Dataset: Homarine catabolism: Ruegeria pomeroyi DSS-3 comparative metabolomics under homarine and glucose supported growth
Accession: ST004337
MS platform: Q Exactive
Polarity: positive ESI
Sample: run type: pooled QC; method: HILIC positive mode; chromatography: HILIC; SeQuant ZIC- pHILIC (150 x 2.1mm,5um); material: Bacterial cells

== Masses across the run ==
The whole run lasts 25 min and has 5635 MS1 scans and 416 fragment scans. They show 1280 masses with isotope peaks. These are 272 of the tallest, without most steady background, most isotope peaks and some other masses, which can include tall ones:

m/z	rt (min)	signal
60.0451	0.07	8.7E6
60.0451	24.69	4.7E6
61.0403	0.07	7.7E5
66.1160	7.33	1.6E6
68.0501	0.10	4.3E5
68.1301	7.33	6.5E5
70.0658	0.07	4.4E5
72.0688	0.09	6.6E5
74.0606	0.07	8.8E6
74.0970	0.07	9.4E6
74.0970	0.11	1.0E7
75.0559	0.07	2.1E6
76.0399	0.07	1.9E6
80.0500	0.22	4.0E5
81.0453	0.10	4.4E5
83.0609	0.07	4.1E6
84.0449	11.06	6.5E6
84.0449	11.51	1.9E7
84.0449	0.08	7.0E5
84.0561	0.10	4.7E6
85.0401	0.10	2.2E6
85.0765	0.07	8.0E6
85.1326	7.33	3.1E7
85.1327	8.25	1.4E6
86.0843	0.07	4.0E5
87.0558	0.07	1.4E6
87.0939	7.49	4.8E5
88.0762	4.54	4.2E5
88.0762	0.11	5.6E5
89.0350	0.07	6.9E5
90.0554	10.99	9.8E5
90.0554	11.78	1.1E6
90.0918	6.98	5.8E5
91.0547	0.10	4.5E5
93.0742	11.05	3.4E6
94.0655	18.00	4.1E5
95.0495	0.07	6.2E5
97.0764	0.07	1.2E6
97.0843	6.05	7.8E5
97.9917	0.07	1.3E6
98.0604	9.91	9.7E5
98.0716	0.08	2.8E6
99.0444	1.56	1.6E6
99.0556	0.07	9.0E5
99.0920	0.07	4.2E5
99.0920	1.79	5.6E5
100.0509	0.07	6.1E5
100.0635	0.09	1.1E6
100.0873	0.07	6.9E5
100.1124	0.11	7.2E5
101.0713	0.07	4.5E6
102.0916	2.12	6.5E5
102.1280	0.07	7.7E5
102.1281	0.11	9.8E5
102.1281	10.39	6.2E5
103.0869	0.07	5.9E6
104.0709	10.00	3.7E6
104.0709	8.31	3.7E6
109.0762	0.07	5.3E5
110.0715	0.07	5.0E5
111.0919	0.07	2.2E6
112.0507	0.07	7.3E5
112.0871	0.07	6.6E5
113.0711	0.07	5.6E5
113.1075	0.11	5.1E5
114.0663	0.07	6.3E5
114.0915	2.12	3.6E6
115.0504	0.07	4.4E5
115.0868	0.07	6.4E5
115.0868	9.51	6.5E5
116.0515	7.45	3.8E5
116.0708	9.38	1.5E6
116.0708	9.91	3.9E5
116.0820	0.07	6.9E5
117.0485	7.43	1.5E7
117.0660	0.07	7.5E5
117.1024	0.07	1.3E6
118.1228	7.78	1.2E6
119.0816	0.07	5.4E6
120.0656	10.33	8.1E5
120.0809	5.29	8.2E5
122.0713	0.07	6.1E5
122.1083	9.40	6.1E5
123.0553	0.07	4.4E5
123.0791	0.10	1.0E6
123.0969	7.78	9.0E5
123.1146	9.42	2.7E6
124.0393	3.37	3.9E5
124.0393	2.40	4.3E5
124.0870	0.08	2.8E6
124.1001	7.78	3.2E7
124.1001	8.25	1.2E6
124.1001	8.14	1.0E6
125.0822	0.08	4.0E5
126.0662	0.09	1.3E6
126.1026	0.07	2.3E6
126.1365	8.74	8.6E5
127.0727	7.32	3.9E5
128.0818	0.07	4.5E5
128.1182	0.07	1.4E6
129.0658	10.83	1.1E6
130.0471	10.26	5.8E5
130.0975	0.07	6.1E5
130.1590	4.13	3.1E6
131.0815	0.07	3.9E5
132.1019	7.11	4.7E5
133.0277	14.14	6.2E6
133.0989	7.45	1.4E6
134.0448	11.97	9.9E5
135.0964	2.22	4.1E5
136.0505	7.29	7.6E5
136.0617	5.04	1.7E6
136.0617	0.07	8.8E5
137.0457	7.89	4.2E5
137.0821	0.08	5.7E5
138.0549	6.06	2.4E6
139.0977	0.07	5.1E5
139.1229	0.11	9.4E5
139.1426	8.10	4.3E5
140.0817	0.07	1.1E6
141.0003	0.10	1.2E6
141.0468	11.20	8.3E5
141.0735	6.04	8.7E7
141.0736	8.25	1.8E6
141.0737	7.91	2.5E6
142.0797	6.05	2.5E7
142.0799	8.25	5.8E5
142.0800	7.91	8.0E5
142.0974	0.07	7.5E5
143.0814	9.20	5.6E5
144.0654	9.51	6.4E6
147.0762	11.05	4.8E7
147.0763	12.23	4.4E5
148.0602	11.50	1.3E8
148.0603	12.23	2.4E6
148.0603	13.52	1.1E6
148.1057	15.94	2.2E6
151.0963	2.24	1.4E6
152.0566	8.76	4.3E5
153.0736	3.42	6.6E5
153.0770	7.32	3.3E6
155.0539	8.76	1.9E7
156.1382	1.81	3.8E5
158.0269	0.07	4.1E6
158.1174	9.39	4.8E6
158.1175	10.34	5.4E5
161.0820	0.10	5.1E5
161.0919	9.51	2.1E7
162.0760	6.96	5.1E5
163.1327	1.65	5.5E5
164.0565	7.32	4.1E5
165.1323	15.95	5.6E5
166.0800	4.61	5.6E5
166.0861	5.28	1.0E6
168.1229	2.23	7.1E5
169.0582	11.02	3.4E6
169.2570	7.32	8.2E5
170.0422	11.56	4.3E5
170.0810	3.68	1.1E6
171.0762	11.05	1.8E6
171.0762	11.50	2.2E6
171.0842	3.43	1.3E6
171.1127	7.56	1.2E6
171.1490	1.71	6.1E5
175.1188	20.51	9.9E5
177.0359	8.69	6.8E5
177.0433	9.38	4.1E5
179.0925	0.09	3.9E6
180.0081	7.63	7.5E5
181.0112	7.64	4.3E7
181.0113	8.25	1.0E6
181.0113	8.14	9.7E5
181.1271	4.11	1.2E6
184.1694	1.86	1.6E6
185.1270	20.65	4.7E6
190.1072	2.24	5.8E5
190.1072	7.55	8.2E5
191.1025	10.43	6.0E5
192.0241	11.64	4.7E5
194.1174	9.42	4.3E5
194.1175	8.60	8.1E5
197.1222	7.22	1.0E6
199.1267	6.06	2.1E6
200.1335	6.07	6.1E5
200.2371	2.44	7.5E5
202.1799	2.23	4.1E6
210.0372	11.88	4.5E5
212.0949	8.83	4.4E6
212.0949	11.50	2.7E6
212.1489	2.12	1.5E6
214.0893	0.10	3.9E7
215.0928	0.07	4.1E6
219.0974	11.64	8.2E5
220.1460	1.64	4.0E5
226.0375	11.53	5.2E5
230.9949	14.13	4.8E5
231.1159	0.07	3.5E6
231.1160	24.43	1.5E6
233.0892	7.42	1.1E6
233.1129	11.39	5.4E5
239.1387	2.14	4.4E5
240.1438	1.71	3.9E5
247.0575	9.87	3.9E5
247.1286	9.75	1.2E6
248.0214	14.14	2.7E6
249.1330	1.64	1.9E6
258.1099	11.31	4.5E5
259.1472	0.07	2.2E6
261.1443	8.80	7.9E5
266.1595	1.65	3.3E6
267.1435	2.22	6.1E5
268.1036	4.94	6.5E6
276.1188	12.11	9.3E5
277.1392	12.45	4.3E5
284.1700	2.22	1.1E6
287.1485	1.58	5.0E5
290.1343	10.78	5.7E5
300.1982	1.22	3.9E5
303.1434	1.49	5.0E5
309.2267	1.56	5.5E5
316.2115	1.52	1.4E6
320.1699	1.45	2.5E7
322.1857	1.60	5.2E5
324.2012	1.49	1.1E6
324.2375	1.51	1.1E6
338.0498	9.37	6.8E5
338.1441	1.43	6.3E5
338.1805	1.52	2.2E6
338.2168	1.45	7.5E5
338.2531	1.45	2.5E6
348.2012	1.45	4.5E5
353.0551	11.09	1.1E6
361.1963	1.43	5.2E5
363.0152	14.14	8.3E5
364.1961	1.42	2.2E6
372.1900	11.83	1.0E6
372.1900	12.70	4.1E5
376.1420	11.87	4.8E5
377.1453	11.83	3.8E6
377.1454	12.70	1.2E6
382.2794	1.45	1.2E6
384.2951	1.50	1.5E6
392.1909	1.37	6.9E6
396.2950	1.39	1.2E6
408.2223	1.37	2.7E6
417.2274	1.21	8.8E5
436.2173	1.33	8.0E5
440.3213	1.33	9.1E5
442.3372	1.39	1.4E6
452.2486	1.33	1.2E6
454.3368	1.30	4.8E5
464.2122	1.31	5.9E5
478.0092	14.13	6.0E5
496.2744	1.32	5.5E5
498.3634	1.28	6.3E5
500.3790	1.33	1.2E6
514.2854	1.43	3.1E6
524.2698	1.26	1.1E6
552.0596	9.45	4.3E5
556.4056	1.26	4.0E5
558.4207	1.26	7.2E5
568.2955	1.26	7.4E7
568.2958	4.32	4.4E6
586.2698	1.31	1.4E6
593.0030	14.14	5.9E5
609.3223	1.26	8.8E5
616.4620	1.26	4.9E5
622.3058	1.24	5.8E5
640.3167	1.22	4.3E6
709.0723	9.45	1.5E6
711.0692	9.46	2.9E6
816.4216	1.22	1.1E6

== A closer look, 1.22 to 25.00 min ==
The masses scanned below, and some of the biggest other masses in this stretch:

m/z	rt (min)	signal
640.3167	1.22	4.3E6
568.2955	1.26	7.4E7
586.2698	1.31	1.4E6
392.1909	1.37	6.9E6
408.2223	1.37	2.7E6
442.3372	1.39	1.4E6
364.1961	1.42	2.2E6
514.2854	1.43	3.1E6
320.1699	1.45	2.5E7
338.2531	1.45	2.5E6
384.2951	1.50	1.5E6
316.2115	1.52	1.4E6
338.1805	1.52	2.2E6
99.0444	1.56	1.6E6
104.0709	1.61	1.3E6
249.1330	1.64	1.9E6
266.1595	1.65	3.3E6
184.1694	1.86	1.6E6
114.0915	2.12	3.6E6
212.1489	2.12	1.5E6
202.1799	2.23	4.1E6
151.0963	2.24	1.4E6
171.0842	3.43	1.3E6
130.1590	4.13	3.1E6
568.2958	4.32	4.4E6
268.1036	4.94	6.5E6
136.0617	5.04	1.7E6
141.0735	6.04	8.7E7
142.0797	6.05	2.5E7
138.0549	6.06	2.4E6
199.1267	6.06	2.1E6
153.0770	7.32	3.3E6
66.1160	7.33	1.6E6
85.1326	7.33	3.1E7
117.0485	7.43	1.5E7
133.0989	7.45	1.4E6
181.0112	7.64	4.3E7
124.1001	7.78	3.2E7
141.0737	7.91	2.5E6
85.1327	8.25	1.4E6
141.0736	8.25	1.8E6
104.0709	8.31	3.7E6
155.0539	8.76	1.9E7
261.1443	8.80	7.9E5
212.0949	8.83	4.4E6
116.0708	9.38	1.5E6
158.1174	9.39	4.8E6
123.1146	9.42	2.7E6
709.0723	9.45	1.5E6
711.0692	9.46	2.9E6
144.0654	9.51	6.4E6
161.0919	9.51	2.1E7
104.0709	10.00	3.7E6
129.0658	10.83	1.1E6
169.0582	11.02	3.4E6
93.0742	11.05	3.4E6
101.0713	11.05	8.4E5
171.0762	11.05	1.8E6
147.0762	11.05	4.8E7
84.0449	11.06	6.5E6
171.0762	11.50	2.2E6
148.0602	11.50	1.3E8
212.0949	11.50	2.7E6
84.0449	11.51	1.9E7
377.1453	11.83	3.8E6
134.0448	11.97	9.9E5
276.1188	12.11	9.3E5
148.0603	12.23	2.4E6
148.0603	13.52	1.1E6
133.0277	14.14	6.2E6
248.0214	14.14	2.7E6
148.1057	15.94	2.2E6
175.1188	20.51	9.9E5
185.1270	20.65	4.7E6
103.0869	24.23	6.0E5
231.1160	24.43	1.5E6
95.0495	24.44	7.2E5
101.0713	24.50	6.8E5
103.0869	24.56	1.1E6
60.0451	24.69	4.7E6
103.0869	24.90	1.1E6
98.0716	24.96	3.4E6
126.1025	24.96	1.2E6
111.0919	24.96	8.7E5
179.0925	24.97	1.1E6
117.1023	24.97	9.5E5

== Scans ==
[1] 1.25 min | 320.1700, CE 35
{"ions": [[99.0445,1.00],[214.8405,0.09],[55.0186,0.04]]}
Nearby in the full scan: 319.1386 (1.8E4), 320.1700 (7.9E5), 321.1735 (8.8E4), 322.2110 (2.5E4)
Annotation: [M+NH4]+ of C14H22O7; best candidate, uncertain: Tetraethylene glycol diacrylate, C=CC(=O)OCCOCCOCCOCCOC(=O)C=C. Confidence 0.69.
Possible structures for C14H22O7 [M+NH4]+ (probability): Tetraethylene glycol diacrylate, C=CC(=O)OCCOCCOCCOCCOC(=O)C=C 0.69 | other 0.31
Fragment ions: 99.0445 C5H7O2+ | 55.0186 C3H3O+

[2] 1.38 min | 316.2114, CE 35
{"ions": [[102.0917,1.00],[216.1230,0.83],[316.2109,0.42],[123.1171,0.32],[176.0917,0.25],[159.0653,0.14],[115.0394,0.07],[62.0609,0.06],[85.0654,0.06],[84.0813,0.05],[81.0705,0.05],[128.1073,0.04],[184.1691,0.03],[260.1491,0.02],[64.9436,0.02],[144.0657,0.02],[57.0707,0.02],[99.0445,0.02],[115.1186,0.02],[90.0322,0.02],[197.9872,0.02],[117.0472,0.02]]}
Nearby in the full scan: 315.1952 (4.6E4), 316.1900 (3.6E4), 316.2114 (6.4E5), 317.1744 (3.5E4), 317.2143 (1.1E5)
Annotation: [M+H]+ of C16H29NO5; best candidate, uncertain: COC(=O)CCC(=O)OCCN1C(C)(C)CC(O)CC1(C)C. Confidence 0.62.
Possible structures for C16H29NO5 [M+H]+ (probability): COC(=O)CCC(=O)OCCN1C(C)(C)CC(O)CC1(C)C 0.62 | C=C(CC(=O)OC)OOCCN1C(C)(C)CC(O)CC1(C)C 0.07 | COC(=O)CCC(=O)OCCN1C(C)(C)CCC(O)C1(C)C 0.05 | other 0.26
Fragment ions: 316.2109 precursor | 216.1230 C10H18NO4+ | 176.0917 C7H14NO4+ | 159.0653 C7H11O4+ | 128.1073 C7H14NO+ | 123.1171 C9H15+ | 115.0394 C5H7O3+ | 102.0917 C5H12NO+ | 85.0654 C5H9O+ | 84.0813 C5H10N+ | 81.0705 C6H9+ | 62.0609 C2H8NO+

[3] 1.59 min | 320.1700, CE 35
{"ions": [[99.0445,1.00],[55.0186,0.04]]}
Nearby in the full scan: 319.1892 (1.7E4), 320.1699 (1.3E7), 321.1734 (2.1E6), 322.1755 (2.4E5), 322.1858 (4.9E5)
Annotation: [M+NH4]+ of C14H22O7, probably Tetraethylene glycol diacrylate, C=CC(=O)OCCOCCOCCOCCOC(=O)C=C. Confidence 0.74.
Possible structures for C14H22O7 [M+NH4]+ (probability): Tetraethylene glycol diacrylate, C=CC(=O)OCCOCCOCCOCCOC(=O)C=C 0.74 | other 0.26
Fragment ions: 99.0445 C5H7O2+

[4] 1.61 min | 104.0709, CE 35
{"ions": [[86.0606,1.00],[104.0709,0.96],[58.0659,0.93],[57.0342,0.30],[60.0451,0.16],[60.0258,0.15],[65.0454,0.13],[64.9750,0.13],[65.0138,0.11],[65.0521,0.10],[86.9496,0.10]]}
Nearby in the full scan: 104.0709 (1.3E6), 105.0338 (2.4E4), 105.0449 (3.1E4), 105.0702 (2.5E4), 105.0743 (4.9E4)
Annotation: [M+H]+ of C4H9NO2; a weak lead is 3-aminoisobutanoic acid, CC(CN)C(=O)O or something close to it. Confidence 0.55.
Possible structures for C4H9NO2 [M+H]+ (probability): 3-aminoisobutanoic acid, CC(CN)C(=O)O 0.33 | other 0.67
Fragment ions: 104.0709 precursor | 86.0606 C4H8NO+ (loss of H2O) | 60.0451 C2H6NO+ (loss of C2H4O) | 58.0659 C3H8N+ (loss of CH2O2) | 57.0342 C3H5O+ (loss of CH5NO)

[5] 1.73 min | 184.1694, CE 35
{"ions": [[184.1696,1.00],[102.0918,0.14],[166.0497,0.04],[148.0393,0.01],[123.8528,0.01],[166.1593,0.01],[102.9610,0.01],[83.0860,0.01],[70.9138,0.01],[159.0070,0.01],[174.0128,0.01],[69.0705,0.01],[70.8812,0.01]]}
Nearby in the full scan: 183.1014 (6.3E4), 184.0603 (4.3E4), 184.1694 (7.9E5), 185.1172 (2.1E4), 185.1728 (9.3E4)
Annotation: Likely formula C11H21NO ([M+H]+, ion C11H22NO+). Confidence 0.85.
Possible structures for C11H21NO [M+H]+ (probability): N-cyclohexylpentanamide, CCCCC(=O)NC1CCCCC1 0.05 | N-cyclohexyl-3-methylbutanamide, CC(C)CC(=O)NC1CCCCC1 0.04 | N-cyclohexyl-2-methylbutanamide, CCC(C)C(=O)NC1CCCCC1 0.03 | other 0.88
Fragment ions: 184.1696 precursor | 166.1593 C11H20N+ (loss of H2O) | 102.0918 C5H12NO+ (loss of C6H10) | 83.0860 C6H11+

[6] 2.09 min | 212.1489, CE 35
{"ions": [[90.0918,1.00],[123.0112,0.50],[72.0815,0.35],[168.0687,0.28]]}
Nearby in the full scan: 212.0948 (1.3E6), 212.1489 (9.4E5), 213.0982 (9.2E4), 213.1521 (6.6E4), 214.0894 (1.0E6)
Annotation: Ion formula probably C8H22NO5+. Confidence 0.52. The spectrum may be mixed.
Fragment ions: 90.0918 C4H12NO+ | 72.0815 C4H10N+

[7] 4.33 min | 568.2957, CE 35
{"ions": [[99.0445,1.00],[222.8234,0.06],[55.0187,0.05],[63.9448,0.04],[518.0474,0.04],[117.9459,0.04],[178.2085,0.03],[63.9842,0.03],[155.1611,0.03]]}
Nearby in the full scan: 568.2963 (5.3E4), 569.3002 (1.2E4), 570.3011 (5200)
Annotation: Ranked ion formulas (unconfirmed): C25H46NO13+, score 0.42. Small ions: 99.0445 C5H7O2+.

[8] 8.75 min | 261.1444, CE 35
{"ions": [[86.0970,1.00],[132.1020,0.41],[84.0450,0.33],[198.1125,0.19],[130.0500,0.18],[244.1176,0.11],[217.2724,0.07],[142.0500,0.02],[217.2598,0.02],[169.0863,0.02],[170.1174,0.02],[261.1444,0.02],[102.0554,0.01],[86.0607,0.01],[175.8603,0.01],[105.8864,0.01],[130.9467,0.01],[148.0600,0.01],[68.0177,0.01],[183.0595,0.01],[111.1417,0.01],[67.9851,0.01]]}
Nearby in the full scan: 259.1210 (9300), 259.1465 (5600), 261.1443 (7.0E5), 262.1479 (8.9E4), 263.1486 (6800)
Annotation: gamma-Glutamylleucine, C11H20N2O5, [M+H]+, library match (level 2). SMILES CC(C)CC(N=C(O)CCC(N)C(=O)O)C(=O)O Stereochemistry is not determined.
Fragment ions: 261.1444 precursor | 244.1176 C11H18NO5+ (loss of NH3) | 198.1125 C10H16NO3+ (loss of CH5NO2) | 170.1174 C9H16NO2+ (loss of C2H5NO3) | 169.0863 C9H13O3+ (loss of C2H8N2O2) | 142.0500 C6H8NO3+ | 132.1020 C6H14NO2+ | 130.0500 C5H8NO3+ | 102.0554 C4H8NO2+ | 86.0970 C5H12N+ | 86.0607 C4H8NO+ | 84.0450 C4H6NO+

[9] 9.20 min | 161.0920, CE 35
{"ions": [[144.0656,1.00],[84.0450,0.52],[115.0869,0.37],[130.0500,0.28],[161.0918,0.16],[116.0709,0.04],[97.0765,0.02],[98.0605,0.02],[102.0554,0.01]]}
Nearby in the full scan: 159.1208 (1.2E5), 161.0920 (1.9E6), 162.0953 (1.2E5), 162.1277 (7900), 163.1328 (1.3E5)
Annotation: [M+H]+ of C6H12N2O3; best candidate, uncertain: N5-methylglutamine, CNC(=O)CCC(N)C(=O)O. Confidence 0.69.
Possible structures for C6H12N2O3 [M+H]+ (probability): N5-methylglutamine, CNC(=O)CCC(N)C(=O)O 0.69 | other 0.31
Fragment ions: 161.0918 precursor | 144.0656 C6H10NO3+ (loss of NH3) | 130.0500 C5H8NO3+ (loss of CH5N) | 115.0869 C5H11N2O+ (loss of CH2O2) | 84.0450 C4H6NO+ (loss of C2H7NO2)

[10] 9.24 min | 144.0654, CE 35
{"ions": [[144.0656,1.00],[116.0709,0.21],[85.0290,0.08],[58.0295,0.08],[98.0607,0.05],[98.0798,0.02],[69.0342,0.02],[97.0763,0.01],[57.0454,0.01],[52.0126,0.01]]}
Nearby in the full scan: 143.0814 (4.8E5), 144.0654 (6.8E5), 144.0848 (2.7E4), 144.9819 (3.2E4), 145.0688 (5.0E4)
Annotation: Appears at about the same time as scan 9, and the two masses fit one molecule, C6H12N2O3, as [M+H]+ there and [M+H-NH3]+ here. That would make the ion C6H10NO3+.
Possible structures for C6H9NO3 [M+H]+ (probability): CNC(=O)C1CCC(=O)O1 0.23 | 3-hydroxy-1-methylpiperidine-2,6-dione, CN1C(=O)CCC(O)C1=O 0.14 | 2-(1-hydroxycyclopropyl)-N-methyl-2-oxoacetamide, CNC(=O)C(=O)C1(O)CC1 0.03 | other 0.60
Fragment ions: 144.0656 precursor | 116.0709 C5H10NO2+ (loss of CO) | 98.0607 C5H8NO+ (loss of CH2O2) | 85.0290 C4H5O2+ (loss of C2H5NO) | 69.0342 C4H5O+ (loss of C2H5NO2) | 58.0295 C2H4NO+ (loss of C4H6O2)

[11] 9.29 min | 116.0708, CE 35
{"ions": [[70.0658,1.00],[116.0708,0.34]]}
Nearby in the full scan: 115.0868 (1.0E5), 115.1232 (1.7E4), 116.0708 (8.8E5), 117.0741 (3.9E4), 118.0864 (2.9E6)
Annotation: Ion formula C5H10NO2+; adduct and structure open. Possibly formed in the source. Confidence 0.98.
Fragment ions: 116.0708 precursor | 70.0658 C4H8N+ (loss of CH2O2)

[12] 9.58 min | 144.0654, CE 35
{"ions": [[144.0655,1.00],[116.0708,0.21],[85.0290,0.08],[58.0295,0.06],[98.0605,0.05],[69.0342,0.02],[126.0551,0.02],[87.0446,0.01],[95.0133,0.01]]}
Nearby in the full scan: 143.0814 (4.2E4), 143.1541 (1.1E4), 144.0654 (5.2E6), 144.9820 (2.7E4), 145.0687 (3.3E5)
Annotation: This mass peaks at the same time as that of scan 9, and together they fit one molecule, C6H12N2O3, as [M+H]+ there and [M+H-NH3]+ here. The ion is then C6H10NO3+.
Possible structures for C6H9NO3 [M+H]+ (probability): CNC(=O)C1CCC(=O)O1 0.23 | 3-hydroxy-1-methylpiperidine-2,6-dione, CN1C(=O)CCC(O)C1=O 0.14 | 2-(1-hydroxycyclopropyl)-N-methyl-2-oxoacetamide, CNC(=O)C(=O)C1(O)CC1 0.03 | other 0.60
Fragment ions: 144.0655 precursor | 126.0551 C6H8NO2+ (loss of H2O) | 116.0708 C5H10NO2+ (loss of CO) | 98.0605 C5H8NO+ (loss of CH2O2) | 95.0133 C5H3O2+ | 87.0446 C4H7O2+ (loss of C2H3NO) | 85.0290 C4H5O2+ (loss of C2H5NO) | 69.0342 C4H5O+ (loss of C2H5NO2) | 58.0295 C2H4NO+ (loss of C4H6O2)

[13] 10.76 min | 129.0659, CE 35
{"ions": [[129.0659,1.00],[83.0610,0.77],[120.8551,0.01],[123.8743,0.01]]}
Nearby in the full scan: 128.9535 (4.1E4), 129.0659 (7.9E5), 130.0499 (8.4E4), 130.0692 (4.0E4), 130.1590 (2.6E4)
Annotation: Ion formula C5H9N2O2+; adduct and structure open. Confidence 0.98. Likely class: Carboxylic acids and derivatives.
Fragment ions: 129.0659 precursor | 83.0610 C4H7N2+ (loss of CH2O2)

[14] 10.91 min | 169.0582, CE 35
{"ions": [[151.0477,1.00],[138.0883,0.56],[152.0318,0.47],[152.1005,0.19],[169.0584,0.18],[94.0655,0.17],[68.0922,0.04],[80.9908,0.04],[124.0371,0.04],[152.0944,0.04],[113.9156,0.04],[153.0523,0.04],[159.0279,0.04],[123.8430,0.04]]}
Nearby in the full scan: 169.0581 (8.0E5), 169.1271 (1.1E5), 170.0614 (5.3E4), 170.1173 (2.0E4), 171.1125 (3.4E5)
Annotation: Ion formula C5H10N2NaO3+; adduct and structure open. This ion alone may not settle the call. Confidence 0.98.
Fragment ions: 169.0584 precursor | 152.0318 C5H7NNaO3+ (loss of NH3) | 151.0477 C5H8N2NaO2+ (loss of H2O) | 124.0371 C4H7NNaO2+ (loss of CH3NO)

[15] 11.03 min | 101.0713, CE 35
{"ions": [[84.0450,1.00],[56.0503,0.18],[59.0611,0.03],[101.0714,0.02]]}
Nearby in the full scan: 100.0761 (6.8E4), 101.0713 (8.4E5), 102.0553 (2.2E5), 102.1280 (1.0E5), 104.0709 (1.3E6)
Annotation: Ion formula C4H9N2O+; adduct and structure open. Confidence 1.00.
Fragment ions: 101.0714 precursor | 84.0450 C4H6NO+ (loss of NH3) | 56.0503 C3H6N+ (loss of CH3NO)

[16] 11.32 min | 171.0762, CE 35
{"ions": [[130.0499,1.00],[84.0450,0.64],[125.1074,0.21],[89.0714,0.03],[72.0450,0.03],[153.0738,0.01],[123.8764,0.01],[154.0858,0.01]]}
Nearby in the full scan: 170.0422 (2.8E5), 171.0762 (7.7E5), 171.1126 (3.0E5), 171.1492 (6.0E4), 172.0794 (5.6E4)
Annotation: Ion formula C7H11N2O3+; adduct and structure open. Confidence 1.00.
Fragment ions: 130.0499 C5H8NO3+ (loss of C2H3N) | 84.0450 C4H6NO+ (loss of C3H5NO2)

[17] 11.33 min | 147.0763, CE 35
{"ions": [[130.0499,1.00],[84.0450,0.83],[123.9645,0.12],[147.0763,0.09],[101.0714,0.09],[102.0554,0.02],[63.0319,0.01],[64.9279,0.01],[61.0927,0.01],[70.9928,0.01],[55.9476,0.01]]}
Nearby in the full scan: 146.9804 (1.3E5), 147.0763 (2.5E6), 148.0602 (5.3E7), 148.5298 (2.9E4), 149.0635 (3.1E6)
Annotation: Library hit: Glutamine; C5H10N2O3; [M+H]+; N=C(O)CCC(N)C(=O)O.
Fragment ions: 147.0763 precursor | 130.0499 C5H8NO3+ (loss of NH3) | 102.0554 C4H8NO2+ (loss of CH3NO) | 101.0714 C4H9N2O+ (loss of CH2O2) | 84.0450 C4H6NO+ (loss of CH5NO2)

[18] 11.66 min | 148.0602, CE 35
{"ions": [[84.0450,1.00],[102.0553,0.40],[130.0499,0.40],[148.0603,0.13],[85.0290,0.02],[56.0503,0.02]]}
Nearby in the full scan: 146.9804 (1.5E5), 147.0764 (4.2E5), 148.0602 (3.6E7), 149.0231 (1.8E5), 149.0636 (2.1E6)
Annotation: [M+H]+, C5H9NO4, NC(CCC(=O)O)C(=O)O, glutamic acid [level 2].
Fragment ions: 148.0603 precursor | 130.0499 C5H8NO3+ (loss of H2O) | 102.0553 C4H8NO2+ (loss of CH2O2) | 85.0290 C4H5O2+ (loss of CH5NO2) | 84.0450 C4H6NO+ (loss of CH2O2 + H2O) | 56.0503 C3H6N+ (loss of C2H4O4)

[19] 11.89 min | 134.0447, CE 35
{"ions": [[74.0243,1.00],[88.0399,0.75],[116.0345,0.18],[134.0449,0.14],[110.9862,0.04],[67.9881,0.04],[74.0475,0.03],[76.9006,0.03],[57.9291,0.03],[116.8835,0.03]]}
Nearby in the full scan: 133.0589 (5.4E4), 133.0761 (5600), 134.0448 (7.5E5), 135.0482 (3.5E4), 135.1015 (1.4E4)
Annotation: Best structure, with high confidence: Aspartic acid, NC(CC(=O)O)C(=O)O (C4H7NO4, [M+H]+). Confidence 0.96.
Possible structures for C4H7NO4 [M+H]+ (probability): Aspartic acid, NC(CC(=O)O)C(=O)O 0.96 | other 0.04
Fragment ions: 134.0449 precursor | 116.0345 C4H6NO3+ (loss of H2O) | 88.0399 C3H6NO2+ (loss of CH2O2) | 74.0243 C2H4NO2+ (loss of C2H4O2)

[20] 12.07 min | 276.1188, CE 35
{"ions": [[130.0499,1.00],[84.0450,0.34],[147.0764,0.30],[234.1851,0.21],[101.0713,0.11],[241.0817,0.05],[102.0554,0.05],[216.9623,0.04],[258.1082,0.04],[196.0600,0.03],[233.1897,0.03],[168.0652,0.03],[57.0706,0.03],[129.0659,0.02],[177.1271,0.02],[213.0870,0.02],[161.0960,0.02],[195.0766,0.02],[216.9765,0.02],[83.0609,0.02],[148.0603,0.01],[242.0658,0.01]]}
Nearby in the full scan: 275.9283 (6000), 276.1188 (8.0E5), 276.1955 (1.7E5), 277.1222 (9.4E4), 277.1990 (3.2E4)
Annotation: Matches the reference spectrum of gamma-Glutamylglutamine. Formula C10H17N3O6, ion [M+H]+, structure NC(=O)CCC(NC(=O)CCC(N)C(=O)O)C(=O)O. Alternative with the same formula: Glu-Gln (NC(=O)CCC(NC(=O)C(N)CCC(=O)O)C(=O)O).
Fragment ions: 241.0817 C10H13N2O5+ (loss of H2O + NH3) | 213.0870 C9H13N2O4+ (loss of CH5NO2) | 196.0600 C9H10NO4+ | 195.0766 C9H11N2O3+ | 168.0652 C8H10NO3+ | 148.0603 C5H10NO4+ | 147.0764 C5H11N2O3+ | 130.0499 C5H8NO3+ | 102.0554 C4H8NO2+ | 101.0713 C4H9N2O+ | 84.0450 C4H6NO+

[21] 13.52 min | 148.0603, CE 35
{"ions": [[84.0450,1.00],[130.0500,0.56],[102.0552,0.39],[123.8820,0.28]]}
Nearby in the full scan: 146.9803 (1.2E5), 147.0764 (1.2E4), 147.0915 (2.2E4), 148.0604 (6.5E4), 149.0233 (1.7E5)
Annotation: Likely glutamic acid, NC(CCC(=O)O)C(=O)O or a close isomer (C5H9NO4, [M+H]+). Confidence 0.74. Likely class: Carboxylic acids and derivatives.
Possible structures for C5H9NO4 [M+H]+ (probability): glutamic acid, NC(CCC(=O)O)C(=O)O 0.46 | other 0.54
Fragment ions: 130.0500 C5H8NO3+ (loss of H2O) | 102.0552 C4H8NO2+ (loss of CH2O2) | 84.0450 C4H6NO+ (loss of CH2O2 + H2O)

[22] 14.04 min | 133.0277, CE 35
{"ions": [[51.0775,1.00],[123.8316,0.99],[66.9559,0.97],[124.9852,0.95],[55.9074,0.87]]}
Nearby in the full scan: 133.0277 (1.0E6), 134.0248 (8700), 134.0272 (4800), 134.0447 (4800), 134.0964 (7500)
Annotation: Reads as inorganic or metal-containing ion. Confidence 0.65.

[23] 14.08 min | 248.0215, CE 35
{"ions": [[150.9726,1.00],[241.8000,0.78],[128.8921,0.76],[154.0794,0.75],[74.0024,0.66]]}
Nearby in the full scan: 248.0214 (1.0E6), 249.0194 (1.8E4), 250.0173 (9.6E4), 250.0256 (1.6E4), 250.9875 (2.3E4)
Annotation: Reads as inorganic or metal-containing ion. Confidence 0.65.

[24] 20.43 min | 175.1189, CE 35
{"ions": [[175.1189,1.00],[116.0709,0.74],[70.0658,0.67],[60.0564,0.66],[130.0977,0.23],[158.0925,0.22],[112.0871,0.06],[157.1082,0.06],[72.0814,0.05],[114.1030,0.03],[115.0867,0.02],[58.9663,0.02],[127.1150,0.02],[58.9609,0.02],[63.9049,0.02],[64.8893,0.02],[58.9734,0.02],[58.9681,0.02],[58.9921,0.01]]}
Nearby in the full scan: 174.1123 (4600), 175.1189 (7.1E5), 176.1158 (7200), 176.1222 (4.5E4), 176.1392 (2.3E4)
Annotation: [M+H]+ of Arginine (C6H14N4O2); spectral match. N=C(N)NCCCC(N)C(=O)O.
Fragment ions: 175.1189 precursor | 158.0925 C6H12N3O2+ (loss of NH3) | 157.1082 C6H13N4O+ (loss of H2O) | 130.0977 C5H12N3O+ (loss of CH3NO) | 116.0709 C5H10NO2+ (loss of CH5N3) | 115.0867 C5H11N2O+ (loss of CH4N2O) | 114.1030 C5H12N3+ (loss of CH3NO2) | 112.0871 C5H10N3+ (loss of CH5NO2) | 72.0814 C4H10N+ | 70.0658 C4H8N+

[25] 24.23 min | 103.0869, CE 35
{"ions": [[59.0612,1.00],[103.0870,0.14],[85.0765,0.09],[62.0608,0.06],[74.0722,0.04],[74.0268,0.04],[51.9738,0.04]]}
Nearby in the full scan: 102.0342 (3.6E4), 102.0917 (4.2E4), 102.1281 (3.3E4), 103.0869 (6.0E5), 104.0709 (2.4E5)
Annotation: Ion formula C4H11N2O+; adduct and structure open. Confidence 0.95.
Fragment ions: 103.0870 precursor | 85.0765 C4H9N2+ (loss of H2O) | 62.0608 C2H8NO+ (loss of C2H3N) | 59.0612 C2H7N2+ (loss of C2H4O)

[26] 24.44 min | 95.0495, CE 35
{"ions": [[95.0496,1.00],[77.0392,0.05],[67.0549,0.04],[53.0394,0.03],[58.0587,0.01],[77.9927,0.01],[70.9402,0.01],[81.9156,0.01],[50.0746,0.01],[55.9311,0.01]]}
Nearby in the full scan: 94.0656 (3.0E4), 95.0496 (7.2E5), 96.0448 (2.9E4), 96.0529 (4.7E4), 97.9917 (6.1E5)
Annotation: Precursor loses H2O to 77.0392, CO to 67.0549, C2H2O to 53.0394. Small ions: 77.0392 C6H5+.

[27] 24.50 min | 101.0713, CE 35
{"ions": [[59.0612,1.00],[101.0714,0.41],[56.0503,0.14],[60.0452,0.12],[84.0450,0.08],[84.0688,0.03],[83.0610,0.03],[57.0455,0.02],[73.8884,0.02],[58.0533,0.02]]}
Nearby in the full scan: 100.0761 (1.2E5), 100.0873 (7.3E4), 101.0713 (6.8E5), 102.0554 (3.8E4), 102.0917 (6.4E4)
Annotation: Likely formula C4H8N2O ([M+H]+, ion C4H9N2O+). Confidence 0.80.
Possible structures for C4H8N2O [M+H]+ (probability): N-(1-aminoethylidene)acetamide, CC(=O)N=C(C)N 0.20 | N-(methyliminomethyl)acetamide, CN=CNC(C)=O 0.05 | other 0.75
Fragment ions: 101.0714 precursor | 84.0450 C4H6NO+ (loss of NH3) | 60.0452 C2H6NO+ (loss of C2H3N) | 59.0612 C2H7N2+ (loss of C2H2O) | 56.0503 C3H6N+ (loss of CH3NO)

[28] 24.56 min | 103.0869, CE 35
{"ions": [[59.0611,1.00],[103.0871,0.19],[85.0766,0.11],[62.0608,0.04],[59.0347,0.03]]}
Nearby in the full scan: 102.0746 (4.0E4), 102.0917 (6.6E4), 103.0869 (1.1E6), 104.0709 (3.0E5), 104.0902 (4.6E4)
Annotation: Ion formula C4H11N2O+; adduct and structure open. Confidence 0.95.
Fragment ions: 103.0871 precursor | 85.0766 C4H9N2+ (loss of H2O) | 59.0611 C2H7N2+ (loss of C2H4O)

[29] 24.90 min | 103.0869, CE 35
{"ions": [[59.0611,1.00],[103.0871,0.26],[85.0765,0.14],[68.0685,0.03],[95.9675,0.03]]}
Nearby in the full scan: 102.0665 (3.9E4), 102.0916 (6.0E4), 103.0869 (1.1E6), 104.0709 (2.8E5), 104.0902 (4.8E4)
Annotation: Ion formula probably C4H11N2O+. Confidence 0.68.
Fragment ions: 103.0871 precursor | 85.0765 C4H9N2+ (loss of H2O) | 59.0611 C2H7N2+ (loss of C2H4O)

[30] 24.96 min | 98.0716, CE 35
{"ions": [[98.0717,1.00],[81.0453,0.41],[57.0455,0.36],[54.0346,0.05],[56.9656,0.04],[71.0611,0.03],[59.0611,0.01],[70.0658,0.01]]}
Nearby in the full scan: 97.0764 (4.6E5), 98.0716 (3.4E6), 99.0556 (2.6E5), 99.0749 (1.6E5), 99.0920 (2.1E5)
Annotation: Ion formula C4H8N3+; adduct and structure open. Confidence 1.00.
Fragment ions: 98.0717 precursor | 81.0453 C4H5N2+ (loss of NH3) | 71.0611 C3H7N2+ (loss of HCN) | 57.0455 C2H5N2+ (loss of C2H3N) | 54.0346 C3H4N+ (loss of CH4N2)

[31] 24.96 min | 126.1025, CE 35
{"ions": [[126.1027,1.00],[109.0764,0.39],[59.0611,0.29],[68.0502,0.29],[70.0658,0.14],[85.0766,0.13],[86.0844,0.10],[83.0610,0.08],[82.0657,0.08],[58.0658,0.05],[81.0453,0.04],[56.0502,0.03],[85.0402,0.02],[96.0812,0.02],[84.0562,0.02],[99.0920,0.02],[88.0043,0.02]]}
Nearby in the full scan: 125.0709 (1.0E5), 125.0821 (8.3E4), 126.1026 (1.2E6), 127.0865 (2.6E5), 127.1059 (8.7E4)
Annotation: Ion formula C6H12N3+; adduct and structure open. Confidence 1.00.
Fragment ions: 126.1027 precursor | 109.0764 C6H9N2+ (loss of NH3) | 99.0920 C5H11N2+ (loss of HCN) | 85.0766 C4H9N2+ (loss of C2H3N) | 84.0562 C3H6N3+ (loss of C3H6) | 83.0610 C4H7N2+ (loss of C2H5N) | 82.0657 C5H8N+ (loss of CH4N2) | 81.0453 C4H5N2+ (loss of C2H7N) | 70.0658 C4H8N+ (loss of C2H4N2) | 68.0502 C4H6N+ (loss of C2H6N2) | 59.0611 C2H7N2+ (loss of C4H5N) | 58.0658 C3H8N+ (loss of C3H4N2) | 56.0502 C3H6N+ (loss of C3H6N2)

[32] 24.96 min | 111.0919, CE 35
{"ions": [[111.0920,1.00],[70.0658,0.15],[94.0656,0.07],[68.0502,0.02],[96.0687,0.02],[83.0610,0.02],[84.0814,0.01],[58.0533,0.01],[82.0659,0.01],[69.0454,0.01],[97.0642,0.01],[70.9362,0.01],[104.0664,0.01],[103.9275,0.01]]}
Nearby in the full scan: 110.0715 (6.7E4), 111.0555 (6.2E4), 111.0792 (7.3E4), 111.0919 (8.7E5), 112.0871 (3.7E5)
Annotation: Ion formula C6H11N2+; adduct and structure open. Confidence 1.00.
Fragment ions: 111.0920 precursor | 94.0656 C6H8N+ (loss of NH3) | 84.0814 C5H10N+ (loss of HCN) | 83.0610 C4H7N2+ (loss of C2H4) | 82.0659 C5H8N+ (loss of CH3N) | 70.0658 C4H8N+ (loss of C2H3N) | 69.0454 C3H5N2+ (loss of C3H6) | 68.0502 C4H6N+ (loss of C2H5N)

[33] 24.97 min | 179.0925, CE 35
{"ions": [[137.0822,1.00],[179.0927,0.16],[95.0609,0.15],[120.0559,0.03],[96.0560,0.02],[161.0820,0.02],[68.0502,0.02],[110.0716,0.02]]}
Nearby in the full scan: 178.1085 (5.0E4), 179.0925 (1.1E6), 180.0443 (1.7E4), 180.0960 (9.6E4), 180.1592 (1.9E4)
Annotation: Ion formula C8H11N4O+; adduct and structure open. Confidence 1.00.
Fragment ions: 179.0927 precursor | 137.0822 C6H9N4+ (loss of C2H2O) | 95.0609 C5H7N2+ (loss of C3H4N2O)

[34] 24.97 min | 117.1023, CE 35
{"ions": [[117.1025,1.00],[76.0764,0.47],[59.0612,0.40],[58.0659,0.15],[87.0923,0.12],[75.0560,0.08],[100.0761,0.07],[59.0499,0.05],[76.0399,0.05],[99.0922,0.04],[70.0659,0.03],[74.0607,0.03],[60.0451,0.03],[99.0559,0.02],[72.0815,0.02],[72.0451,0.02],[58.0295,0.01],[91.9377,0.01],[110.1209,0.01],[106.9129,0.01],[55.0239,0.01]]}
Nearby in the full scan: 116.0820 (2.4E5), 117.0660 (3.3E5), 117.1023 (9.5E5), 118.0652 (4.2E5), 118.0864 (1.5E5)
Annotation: Ion formula C5H13N2O+; adduct and structure open. Confidence 1.00.
Fragment ions: 117.1025 precursor | 100.0761 C5H10NO+ (loss of NH3) | 99.0922 C5H11N2+ (loss of H2O) | 87.0923 C4H11N2+ (loss of CH2O) | 76.0764 C3H10NO+ (loss of C2H3N) | 75.0560 C2H7N2O+ (loss of C3H6) | 74.0607 C3H8NO+ (loss of C2H5N) | 72.0815 C4H10N+ (loss of CH3NO) | 70.0659 C4H8N+ (loss of CH5NO) | 60.0451 C2H6NO+ (loss of C3H7N) | 59.0612 C2H7N2+ (loss of C3H6O) | 59.0499 C3H7O+ (loss of C2H6N2) | 58.0659 C3H8N+ (loss of C2H5NO)

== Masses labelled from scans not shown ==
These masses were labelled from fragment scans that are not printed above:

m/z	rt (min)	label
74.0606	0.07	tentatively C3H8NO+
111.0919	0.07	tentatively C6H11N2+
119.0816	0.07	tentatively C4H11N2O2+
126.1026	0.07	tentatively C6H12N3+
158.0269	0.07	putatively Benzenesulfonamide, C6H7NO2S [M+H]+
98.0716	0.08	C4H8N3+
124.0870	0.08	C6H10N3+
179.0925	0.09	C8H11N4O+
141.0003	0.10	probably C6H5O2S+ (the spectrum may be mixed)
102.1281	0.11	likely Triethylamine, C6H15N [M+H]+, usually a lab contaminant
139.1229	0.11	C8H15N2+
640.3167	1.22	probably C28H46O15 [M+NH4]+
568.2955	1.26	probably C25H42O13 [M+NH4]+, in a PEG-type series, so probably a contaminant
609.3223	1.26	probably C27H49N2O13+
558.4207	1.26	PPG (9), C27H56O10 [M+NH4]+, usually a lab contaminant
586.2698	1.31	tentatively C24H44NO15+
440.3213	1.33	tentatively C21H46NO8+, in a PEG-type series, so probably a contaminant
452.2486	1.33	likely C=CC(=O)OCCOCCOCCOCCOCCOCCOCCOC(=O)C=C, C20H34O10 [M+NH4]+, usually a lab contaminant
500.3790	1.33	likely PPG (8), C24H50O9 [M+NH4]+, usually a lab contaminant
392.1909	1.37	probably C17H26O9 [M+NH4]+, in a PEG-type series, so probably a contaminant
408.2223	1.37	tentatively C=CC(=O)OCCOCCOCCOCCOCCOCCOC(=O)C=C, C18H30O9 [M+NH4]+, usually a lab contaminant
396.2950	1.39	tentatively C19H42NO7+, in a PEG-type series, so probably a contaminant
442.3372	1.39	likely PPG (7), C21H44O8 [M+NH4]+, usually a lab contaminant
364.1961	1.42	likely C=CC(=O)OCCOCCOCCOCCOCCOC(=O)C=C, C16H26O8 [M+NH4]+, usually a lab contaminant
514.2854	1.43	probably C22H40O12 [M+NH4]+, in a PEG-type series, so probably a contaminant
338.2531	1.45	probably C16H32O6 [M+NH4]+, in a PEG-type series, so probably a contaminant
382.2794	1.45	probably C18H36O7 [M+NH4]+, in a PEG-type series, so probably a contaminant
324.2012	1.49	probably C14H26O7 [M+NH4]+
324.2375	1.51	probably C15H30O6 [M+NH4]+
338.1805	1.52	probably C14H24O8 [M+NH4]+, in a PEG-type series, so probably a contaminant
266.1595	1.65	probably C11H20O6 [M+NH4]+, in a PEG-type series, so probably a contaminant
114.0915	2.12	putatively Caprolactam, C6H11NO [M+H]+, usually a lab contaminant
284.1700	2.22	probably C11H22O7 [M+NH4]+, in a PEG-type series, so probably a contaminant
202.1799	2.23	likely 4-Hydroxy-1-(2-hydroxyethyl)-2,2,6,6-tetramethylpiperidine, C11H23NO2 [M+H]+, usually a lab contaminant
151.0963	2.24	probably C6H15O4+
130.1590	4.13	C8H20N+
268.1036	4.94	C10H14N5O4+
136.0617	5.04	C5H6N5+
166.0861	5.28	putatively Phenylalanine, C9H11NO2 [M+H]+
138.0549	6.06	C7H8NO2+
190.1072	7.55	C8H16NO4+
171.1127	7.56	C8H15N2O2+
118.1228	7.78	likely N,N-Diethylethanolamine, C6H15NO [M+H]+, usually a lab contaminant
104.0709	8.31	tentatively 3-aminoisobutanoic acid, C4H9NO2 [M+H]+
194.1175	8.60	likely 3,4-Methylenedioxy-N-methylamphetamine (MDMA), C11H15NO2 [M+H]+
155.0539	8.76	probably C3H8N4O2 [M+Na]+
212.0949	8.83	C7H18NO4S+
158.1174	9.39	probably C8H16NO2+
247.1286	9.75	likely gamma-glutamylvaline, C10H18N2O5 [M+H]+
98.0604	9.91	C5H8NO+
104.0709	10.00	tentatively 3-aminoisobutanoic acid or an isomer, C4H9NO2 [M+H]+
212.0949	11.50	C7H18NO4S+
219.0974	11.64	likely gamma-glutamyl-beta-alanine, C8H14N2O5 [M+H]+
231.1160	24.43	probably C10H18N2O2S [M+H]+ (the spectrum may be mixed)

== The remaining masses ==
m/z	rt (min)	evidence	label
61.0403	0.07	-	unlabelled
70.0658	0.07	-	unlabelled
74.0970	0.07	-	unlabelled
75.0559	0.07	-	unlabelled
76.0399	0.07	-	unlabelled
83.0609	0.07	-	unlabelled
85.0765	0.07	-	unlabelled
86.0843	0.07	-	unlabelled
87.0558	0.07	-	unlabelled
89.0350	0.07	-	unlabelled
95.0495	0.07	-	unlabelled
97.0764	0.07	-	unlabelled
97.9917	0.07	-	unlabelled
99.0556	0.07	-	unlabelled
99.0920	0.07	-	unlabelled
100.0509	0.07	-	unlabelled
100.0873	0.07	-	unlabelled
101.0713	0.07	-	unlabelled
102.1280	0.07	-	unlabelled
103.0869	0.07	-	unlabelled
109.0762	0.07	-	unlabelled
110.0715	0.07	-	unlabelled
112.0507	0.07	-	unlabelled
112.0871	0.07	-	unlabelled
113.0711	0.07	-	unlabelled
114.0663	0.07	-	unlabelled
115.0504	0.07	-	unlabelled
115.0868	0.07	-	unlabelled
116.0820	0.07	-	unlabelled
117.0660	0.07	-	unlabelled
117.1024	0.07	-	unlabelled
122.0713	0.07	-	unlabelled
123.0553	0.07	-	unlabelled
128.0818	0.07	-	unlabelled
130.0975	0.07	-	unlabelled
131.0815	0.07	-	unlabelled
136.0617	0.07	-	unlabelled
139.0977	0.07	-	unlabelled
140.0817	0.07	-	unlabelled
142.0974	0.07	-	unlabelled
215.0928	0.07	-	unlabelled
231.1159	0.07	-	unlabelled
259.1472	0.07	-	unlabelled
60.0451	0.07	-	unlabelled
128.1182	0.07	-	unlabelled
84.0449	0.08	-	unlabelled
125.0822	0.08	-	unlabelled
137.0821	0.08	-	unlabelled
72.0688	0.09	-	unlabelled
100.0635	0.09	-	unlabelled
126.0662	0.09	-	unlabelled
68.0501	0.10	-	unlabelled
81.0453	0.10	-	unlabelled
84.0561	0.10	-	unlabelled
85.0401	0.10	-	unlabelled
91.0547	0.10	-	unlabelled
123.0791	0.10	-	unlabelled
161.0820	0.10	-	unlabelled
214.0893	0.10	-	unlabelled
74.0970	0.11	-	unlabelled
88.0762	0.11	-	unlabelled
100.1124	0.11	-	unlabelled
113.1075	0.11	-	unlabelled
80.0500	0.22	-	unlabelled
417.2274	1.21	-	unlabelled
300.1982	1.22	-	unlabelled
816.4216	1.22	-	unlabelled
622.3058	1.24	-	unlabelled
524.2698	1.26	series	probably a PEG-type polymer or detergent, one of a series with steps of C2H4O
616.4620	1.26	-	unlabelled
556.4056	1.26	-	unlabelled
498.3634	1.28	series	probably a PEG-type polymer or detergent, one of a series with steps of C2H4O
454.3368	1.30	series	probably a PEG-type polymer or detergent, one of a series with steps of C2H4O
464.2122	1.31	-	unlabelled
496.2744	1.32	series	probably a PEG-type polymer or detergent, one of a series with steps of C2H4O
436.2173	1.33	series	probably a PEG-type polymer or detergent, one of a series with steps of C2H4O
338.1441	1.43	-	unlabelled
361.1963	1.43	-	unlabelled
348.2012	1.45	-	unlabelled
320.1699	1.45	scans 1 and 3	likely Tetraethylene glycol diacrylate, C14H22O7 [M+NH4]+, usually a lab contaminant
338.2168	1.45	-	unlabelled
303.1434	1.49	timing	probably [M+H]+ of the molecule that gives 320.1699 (likely Tetraethylene glycol diacrylate), usually a lab contaminant
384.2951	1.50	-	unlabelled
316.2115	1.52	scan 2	tentatively COC(=O)CCC(=O)OCCN1C(C)(C)CC(O)CC1(C)C, C16H29NO5 [M+H]+, usually a lab contaminant
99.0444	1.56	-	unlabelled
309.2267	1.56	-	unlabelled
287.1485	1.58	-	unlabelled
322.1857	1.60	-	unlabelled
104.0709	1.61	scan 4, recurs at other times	tentatively 3-aminoisobutanoic acid or an isomer, C4H9NO2 [M+H]+ (perhaps background, or a peak's tail)
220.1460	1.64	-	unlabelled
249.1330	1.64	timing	probably [M+H]+ of the molecule that gives 266.1595 (C11H20O6), in a PEG-type series, so probably a contaminant
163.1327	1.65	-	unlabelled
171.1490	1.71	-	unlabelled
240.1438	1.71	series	probably a PEG-type polymer or detergent, one of a series with steps of C2H4O
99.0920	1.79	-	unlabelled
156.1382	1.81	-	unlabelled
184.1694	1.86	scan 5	probably C11H21NO [M+H]+
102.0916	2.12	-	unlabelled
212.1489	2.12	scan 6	tentatively C8H22NO5+ (the spectrum may be mixed), in a PEG-type series, so probably a contaminant
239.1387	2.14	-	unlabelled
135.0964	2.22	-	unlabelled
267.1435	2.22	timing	probably [M+H]+ of the molecule that gives 284.1700 (C11H22O7), in a PEG-type series, so probably a contaminant
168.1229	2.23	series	probably a PEG-type polymer or detergent, one of a series with steps of C2H4O
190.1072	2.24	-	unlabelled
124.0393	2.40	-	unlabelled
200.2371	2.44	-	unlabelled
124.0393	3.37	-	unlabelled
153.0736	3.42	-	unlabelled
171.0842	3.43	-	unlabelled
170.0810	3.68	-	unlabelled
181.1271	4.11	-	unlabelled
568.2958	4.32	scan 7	unlabelled
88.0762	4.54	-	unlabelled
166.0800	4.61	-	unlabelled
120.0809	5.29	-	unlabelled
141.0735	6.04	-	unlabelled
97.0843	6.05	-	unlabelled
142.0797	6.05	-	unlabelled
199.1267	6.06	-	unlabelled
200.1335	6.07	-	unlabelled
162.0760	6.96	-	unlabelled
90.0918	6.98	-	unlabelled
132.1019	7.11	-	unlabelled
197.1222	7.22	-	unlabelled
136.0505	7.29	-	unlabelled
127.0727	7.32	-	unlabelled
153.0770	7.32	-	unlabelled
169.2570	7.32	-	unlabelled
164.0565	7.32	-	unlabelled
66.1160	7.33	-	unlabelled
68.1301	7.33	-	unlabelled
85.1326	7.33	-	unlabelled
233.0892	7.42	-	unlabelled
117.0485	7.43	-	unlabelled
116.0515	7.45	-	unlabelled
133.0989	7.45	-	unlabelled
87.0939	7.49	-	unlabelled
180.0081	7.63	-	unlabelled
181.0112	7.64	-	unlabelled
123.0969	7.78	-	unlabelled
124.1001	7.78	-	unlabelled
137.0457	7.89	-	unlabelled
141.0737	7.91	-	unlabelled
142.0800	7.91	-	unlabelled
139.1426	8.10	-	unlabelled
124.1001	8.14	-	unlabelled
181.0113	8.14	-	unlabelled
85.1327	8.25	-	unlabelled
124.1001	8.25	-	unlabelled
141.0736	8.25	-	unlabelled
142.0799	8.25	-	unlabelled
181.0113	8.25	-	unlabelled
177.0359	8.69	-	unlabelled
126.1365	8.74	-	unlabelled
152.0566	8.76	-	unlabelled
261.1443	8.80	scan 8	putatively gamma-Glutamylleucine or an isomer, C11H20N2O5 [M+H]+
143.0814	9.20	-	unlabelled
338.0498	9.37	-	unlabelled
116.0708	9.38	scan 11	probably C5H10NO2+
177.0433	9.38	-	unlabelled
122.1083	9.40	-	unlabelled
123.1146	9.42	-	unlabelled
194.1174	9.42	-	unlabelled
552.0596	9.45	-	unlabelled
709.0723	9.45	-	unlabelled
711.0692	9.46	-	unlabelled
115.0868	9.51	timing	probably an in-source fragment of the molecule that gives 161.0919 (tentatively N5-methylglutamine)
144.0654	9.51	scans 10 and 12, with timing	probably [M+H-NH3]+ of the molecule that gives 161.0919 (tentatively N5-methylglutamine)
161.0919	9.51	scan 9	tentatively N5-methylglutamine, C6H12N2O3 [M+H]+
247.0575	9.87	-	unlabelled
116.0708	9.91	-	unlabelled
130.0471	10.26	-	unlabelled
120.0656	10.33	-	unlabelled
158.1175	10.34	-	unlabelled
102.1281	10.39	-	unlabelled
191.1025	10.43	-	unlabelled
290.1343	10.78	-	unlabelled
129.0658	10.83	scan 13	C5H9N2O2+
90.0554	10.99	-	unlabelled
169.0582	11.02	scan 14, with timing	probably [M+Na]+ of the molecule that gives 147.0762 (putatively Glutamine)
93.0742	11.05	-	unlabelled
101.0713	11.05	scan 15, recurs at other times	C4H9N2O+ (perhaps background, or a peak's tail)
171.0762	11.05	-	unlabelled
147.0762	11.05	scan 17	putatively Glutamine, C5H10N2O3 [M+H]+
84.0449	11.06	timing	probably an in-source fragment of the molecule that gives 147.0762 (putatively Glutamine)
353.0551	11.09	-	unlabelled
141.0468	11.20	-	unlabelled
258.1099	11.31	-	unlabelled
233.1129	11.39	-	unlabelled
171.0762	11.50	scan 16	C7H11N2O3+
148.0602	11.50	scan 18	putatively glutamic acid, C5H9NO4 [M+H]+
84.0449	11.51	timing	probably an in-source fragment of the molecule that gives 148.0602 (putatively glutamic acid)
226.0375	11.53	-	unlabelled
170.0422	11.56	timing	probably [M+Na]+ of the molecule that gives 148.0602 (putatively glutamic acid)
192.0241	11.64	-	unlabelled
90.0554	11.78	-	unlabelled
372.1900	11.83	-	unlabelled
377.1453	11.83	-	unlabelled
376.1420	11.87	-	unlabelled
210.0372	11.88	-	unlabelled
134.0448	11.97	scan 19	Aspartic acid, C4H7NO4 [M+H]+
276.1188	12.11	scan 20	putatively gamma-Glutamylglutamine or an isomer, C10H17N3O6 [M+H]+
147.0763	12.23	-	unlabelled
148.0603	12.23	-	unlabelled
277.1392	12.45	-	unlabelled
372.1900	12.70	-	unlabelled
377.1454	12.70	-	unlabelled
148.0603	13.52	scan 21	likely glutamic acid or an isomer, C5H9NO4 [M+H]+
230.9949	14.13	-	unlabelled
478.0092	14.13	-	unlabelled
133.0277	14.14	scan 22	probably an inorganic or metal-containing ion
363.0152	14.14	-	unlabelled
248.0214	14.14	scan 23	probably an inorganic or metal-containing ion
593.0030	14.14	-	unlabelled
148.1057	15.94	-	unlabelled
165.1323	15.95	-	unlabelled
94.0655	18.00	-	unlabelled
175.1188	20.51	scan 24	putatively Arginine, C6H14N4O2 [M+H]+
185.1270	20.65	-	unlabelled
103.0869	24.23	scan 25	C4H11N2O+
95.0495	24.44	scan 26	unlabelled
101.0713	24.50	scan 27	probably C4H8N2O [M+H]+
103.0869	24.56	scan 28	C4H11N2O+
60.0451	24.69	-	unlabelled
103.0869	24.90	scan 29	tentatively C4H11N2O+
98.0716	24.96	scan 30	C4H8N3+
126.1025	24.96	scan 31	C6H12N3+
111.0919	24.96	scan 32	C6H11N2+
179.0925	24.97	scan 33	C8H11N4O+
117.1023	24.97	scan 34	C5H13N2O+

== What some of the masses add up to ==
- At 1.45 min, 2 masses probably come from one molecule, likely Tetraethylene glycol diacrylate (C14H22O7), usually a lab contaminant: 320.1699 [M+NH4]+ and 303.1434 [M+H]+.
- At 1.65 min, 2 masses probably come from one molecule, C11H20O6, in a PEG-type series, so probably a contaminant: 266.1595 [M+NH4]+ and 249.1330 [M+H]+.
- At 2.22 min, 2 masses probably come from one molecule, C11H22O7, in a PEG-type series, so probably a contaminant: 284.1700 [M+NH4]+ and 267.1435 [M+H]+.
- At 9.51 min, 3 masses probably come from one molecule, tentatively N5-methylglutamine (C6H12N2O3): 161.0919 [M+H]+, 144.0654 [M+H-NH3]+ and 115.0868 fragment.
- At 11.05 min, 3 masses probably come from one molecule, putatively Glutamine (C5H10N2O3): 147.0762 [M+H]+, 169.0582 [M+Na]+ and 84.0449 fragment.
- At 11.50 min, 3 masses probably come from one molecule, putatively glutamic acid (C5H9NO4): 148.0602 [M+H]+, 170.0422 [M+Na]+ and 84.0449 fragment.